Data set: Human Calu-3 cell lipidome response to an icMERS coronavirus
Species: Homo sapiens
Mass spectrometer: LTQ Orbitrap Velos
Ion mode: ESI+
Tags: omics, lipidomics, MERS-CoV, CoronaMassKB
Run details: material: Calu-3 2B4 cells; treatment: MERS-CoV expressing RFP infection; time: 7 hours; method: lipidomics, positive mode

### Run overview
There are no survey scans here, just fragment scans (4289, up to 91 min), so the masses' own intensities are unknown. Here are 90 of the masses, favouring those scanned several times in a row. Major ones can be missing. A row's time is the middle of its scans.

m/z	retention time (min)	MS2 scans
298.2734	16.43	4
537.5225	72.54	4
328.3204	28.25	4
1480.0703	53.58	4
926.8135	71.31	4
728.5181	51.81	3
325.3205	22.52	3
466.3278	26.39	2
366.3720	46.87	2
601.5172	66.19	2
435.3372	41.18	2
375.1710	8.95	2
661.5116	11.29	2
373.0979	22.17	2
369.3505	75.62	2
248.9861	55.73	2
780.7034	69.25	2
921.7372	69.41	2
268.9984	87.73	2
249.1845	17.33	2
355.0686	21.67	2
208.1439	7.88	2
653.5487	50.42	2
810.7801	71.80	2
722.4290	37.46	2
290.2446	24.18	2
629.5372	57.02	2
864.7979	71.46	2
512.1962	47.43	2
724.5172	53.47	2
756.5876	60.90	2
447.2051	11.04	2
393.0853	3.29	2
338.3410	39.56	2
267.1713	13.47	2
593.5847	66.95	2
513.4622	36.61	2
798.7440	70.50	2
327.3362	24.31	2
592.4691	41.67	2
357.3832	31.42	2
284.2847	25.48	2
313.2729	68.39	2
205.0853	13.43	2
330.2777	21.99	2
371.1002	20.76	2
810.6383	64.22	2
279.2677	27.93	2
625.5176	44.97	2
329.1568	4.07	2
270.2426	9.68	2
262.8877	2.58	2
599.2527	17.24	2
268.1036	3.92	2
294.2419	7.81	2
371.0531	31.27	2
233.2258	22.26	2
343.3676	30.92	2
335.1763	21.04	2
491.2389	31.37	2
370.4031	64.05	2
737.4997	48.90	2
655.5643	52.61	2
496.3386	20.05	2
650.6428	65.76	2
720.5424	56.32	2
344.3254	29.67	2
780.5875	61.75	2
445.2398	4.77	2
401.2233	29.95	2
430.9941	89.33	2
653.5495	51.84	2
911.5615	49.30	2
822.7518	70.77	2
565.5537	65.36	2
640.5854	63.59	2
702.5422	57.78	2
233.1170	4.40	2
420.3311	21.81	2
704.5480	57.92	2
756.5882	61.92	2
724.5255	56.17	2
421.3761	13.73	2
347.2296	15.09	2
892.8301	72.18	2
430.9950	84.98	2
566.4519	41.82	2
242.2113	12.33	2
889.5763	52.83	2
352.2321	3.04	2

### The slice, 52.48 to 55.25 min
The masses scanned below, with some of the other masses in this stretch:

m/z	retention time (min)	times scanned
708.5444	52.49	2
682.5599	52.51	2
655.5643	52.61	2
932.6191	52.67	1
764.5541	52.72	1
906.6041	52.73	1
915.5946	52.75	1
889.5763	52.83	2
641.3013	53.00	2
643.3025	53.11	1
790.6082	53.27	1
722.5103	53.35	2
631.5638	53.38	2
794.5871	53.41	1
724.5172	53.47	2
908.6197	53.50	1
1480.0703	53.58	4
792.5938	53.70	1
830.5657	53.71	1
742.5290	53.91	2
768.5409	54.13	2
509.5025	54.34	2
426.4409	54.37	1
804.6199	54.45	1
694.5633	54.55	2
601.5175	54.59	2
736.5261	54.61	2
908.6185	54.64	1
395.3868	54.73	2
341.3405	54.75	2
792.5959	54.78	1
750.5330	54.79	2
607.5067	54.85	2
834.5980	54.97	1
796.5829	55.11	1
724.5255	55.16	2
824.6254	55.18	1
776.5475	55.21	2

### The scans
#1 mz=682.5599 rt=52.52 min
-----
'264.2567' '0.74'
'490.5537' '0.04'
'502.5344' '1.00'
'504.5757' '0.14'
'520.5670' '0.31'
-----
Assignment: The ion is C40H76NO7+. This scan alone may not settle the call.

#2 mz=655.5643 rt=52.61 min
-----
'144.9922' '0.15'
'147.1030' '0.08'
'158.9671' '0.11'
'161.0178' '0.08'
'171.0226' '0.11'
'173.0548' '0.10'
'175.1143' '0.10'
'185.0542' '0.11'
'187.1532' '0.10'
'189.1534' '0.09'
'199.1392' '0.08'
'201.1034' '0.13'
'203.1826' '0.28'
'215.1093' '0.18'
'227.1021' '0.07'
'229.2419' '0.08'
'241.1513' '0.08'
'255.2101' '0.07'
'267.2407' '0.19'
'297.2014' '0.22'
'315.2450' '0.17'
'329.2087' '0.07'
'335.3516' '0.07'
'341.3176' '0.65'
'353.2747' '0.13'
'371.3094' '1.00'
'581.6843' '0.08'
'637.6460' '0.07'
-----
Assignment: The ion is C43H75O4+. This scan alone may not settle the call.

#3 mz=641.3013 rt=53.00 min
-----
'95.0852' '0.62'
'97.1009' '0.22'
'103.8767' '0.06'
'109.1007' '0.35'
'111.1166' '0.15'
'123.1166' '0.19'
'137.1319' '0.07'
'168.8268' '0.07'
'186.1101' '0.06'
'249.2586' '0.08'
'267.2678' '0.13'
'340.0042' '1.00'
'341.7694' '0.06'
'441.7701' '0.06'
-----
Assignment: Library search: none. No confident formula. By mass alone: 123.1166 C9H15+, 111.1166 C8H15+, 109.1007 C8H13+, 97.1009 C7H13+, 95.0852 C7H11+.

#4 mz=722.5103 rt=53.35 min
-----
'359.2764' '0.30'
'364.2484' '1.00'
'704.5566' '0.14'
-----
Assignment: Tentatively the lipid PE 36:4 (C41H74NO8P, [M+H-H2O]+). This scan alone may not settle the call. Confidence 0.67.

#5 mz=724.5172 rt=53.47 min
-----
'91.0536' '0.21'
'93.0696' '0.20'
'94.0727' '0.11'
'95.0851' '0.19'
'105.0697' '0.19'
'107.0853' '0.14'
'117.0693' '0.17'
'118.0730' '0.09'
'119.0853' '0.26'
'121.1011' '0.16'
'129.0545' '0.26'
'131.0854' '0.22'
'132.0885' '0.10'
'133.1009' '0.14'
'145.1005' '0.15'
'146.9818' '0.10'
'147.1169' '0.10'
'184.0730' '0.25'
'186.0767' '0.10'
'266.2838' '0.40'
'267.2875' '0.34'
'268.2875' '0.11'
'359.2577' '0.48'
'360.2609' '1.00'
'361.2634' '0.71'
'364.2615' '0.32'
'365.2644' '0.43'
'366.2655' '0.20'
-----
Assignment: The ion is C41H73NO7P+. What was isolated is the M+2 isotope of that ion. Confidence 0.93.

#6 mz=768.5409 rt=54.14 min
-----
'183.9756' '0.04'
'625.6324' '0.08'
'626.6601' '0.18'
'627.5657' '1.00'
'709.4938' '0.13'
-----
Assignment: Best ion formula, uncertain: C43H77NO8P+. What was isolated is the M+2 isotope of that ion.

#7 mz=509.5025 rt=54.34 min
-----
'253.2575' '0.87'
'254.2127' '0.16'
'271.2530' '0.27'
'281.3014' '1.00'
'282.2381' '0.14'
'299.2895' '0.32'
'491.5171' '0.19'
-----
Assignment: The ion is C32H65N2O2+. This scan alone may not settle the call. Much of the strong signal is not assigned to this ion.

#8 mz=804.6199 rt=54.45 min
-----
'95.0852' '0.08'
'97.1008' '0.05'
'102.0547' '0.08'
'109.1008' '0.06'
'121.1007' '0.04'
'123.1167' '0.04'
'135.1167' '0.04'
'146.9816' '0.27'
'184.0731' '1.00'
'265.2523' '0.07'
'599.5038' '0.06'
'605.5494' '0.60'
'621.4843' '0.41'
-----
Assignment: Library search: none. No confident formula. By mass alone: 109.1008 C8H13+, 102.0547 C4H8NO2+, 97.1008 C7H13+, 95.0852 C7H11+.

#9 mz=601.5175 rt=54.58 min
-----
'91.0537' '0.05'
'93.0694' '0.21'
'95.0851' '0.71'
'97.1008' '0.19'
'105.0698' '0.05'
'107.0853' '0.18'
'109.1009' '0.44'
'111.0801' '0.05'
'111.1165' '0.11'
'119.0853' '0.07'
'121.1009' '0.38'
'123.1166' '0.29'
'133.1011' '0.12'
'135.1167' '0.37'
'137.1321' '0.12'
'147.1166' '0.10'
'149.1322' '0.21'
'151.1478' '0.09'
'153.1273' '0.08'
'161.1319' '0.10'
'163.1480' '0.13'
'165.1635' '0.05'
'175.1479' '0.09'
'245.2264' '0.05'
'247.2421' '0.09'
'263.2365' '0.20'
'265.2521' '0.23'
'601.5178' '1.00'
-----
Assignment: Fragments: 265.2521 C18H33O+, 135.1167 C10H15+, 123.1166 C9H15+, 121.1009 C9H13+, 109.1009 C8H13+, 95.0851 C7H11+. C39H69O4+; most likely C39H70O5 as [M+H-H2O]+. No structure assigned. Confidence 0.84.

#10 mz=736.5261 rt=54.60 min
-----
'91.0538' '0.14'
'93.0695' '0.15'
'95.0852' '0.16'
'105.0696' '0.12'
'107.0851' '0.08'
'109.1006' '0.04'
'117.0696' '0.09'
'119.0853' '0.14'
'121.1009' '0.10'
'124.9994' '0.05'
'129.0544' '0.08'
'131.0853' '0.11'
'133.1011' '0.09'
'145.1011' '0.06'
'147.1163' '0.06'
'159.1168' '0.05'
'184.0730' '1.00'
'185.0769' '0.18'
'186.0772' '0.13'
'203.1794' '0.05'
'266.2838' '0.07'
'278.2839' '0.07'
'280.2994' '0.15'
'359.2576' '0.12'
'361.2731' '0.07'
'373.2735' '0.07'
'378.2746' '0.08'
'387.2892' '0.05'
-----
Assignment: Assigned product ions: 280.2994 C19H38N+, 184.0730 C5H15NO4P+, 119.0853 C9H11+, 95.0852 C7H11+, 93.0695 C7H9+, 91.0538 C7H7+. [M+H]+ of PC O-34:6, C42H74NO7P (rule-based lipid annotation).

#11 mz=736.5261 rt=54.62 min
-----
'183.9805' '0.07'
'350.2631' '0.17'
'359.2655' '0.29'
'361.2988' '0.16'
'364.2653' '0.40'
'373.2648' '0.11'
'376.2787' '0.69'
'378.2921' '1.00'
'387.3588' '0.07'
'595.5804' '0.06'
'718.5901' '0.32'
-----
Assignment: The ion is C42H75NO7P+. This scan alone may not settle the call.

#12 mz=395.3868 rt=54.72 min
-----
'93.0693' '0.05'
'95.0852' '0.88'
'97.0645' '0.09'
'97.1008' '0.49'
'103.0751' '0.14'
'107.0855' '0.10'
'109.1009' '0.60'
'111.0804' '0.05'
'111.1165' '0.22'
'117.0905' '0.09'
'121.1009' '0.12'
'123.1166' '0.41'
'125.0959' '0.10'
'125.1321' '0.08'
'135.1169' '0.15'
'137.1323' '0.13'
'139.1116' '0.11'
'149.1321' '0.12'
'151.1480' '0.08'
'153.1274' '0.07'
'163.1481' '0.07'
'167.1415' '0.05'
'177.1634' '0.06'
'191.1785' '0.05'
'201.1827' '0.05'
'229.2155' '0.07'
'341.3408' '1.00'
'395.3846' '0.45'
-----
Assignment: Peaks explained: 341.3408 C22H45O2+, 123.1166 C9H15+, 111.1165 C8H15+, 109.1009 C8H13+, 97.1008 C7H13+, 95.0852 C7H11+. Best ion formula, uncertain: C26H51O2+. Confidence 0.89.

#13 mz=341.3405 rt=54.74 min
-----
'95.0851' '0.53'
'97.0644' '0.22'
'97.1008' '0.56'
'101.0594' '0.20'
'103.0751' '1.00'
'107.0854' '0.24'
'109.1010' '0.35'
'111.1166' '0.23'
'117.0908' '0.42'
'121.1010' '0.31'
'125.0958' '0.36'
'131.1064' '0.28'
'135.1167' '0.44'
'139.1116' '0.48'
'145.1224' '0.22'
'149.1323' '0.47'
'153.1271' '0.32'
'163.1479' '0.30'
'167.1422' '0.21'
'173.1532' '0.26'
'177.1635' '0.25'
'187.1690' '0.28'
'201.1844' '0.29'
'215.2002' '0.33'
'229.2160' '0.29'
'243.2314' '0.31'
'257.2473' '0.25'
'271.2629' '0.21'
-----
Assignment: Fragments: 103.0751 C5H11O2+, 97.1008 C7H13+, 95.0851 C7H11+. [M+H]+ of C22H44O2. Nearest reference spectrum behenic-acid, CCCCCCCCCCCCCCCCCCCCCC(=O)O; the fit is partial, so an isomer is as likely. Shorthand FA 22:0. Branching and double-bond position are not determined by this spectrum.

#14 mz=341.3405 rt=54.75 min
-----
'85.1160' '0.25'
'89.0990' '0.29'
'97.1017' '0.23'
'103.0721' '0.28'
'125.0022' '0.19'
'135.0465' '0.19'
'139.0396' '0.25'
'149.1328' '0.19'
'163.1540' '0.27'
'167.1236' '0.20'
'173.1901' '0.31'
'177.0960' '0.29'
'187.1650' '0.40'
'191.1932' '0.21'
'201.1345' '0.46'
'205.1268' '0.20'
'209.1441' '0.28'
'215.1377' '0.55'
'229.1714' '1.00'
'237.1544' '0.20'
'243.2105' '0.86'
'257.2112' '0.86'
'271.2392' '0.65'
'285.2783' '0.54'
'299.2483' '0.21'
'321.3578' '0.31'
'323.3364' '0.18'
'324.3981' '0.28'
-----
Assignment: Assigned product ions: 285.2783 C18H37O2+, 173.1901 C11H25O+. Best ion formula, uncertain: C22H45O2+. Much of the strong signal is not assigned to this ion.

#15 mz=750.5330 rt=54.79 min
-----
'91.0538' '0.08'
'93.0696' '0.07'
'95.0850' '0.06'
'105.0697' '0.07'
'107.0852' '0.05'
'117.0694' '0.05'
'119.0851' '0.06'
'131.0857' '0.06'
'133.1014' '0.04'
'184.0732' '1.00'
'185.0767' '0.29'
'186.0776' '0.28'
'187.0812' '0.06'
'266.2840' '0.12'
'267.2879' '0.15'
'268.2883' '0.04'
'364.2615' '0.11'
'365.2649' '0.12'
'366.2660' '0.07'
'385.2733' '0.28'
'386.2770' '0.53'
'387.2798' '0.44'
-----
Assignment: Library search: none. No confident formula. By mass alone: 119.0851 C9H11+, 105.0697 C8H9+, 95.0850 C7H11+, 93.0696 C7H9+, 91.0538 C7H7+.

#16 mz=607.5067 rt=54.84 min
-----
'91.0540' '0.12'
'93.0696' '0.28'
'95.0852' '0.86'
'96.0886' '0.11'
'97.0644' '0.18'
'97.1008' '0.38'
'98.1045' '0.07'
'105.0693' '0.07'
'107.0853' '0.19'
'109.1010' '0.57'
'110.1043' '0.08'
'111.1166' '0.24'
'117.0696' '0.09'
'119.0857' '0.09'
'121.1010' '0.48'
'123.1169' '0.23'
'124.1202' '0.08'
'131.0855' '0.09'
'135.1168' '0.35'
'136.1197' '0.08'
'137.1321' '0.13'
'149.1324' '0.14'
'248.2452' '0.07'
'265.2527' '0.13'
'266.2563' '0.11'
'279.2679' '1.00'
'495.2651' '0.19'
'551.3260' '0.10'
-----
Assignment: Fragments: 279.2679 C19H35O+, 109.1010 C8H13+, 95.0852 C7H11+. Best ion formula, uncertain: C41H67O3+.

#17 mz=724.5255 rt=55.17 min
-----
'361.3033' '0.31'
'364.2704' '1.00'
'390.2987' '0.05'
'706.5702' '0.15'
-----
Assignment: Best ion formula, uncertain: C41H75NO7P+. This scan alone may not settle the call.

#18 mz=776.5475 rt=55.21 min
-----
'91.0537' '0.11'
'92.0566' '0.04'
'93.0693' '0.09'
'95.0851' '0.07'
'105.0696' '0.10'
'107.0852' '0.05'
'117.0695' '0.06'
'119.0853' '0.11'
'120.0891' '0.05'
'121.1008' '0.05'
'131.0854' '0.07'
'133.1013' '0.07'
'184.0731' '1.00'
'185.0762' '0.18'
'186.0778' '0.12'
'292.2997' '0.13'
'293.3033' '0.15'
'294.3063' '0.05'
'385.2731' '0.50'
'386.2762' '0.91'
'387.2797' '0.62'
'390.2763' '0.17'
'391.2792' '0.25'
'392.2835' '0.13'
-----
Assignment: Best ion formula, uncertain: C45H77NO7P+. What was isolated is the M+2 isotope of that ion. Confidence 0.55.

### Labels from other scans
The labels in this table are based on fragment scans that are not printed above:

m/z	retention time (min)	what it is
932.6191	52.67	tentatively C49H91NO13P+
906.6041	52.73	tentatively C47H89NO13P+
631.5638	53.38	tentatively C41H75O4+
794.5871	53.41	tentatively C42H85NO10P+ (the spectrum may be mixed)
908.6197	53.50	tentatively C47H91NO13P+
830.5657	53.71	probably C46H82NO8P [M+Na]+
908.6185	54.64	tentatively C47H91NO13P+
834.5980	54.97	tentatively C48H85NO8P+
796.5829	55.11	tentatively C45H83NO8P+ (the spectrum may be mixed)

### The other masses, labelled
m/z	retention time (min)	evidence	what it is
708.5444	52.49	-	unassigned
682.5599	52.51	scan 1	probably C40H76NO7+
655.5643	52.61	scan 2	probably C43H75O4+
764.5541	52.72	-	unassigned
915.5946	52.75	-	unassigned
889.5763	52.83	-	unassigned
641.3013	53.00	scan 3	unassigned
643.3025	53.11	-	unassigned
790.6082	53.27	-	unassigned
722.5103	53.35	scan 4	tentatively PE 36:4, C41H74NO8P [M+H-H2O]+
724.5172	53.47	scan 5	perhaps an isotope peak of C41H73NO7P+
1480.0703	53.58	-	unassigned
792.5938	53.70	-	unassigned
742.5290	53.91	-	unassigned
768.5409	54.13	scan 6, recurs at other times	perhaps an isotope peak of C43H77NO8P+ (perhaps background, or a peak's tail)
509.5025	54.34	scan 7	probably C32H65N2O2+ (the spectrum may be mixed)
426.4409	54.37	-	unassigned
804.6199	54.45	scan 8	unassigned
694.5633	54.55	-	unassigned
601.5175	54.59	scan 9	probably C39H70O5 [M+H-H2O]+
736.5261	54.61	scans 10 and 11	PC O-34:6, C42H74NO7P [M+H]+
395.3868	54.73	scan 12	tentatively C26H51O2+
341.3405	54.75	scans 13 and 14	tentatively behenic-acid or an isomer, C22H44O2 [M+H]+
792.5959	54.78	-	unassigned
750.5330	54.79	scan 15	unassigned
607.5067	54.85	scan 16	tentatively C41H67O3+
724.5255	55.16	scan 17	tentatively C41H75NO7P+
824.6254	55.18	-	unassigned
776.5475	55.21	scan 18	perhaps an isotope peak of C45H77NO7P+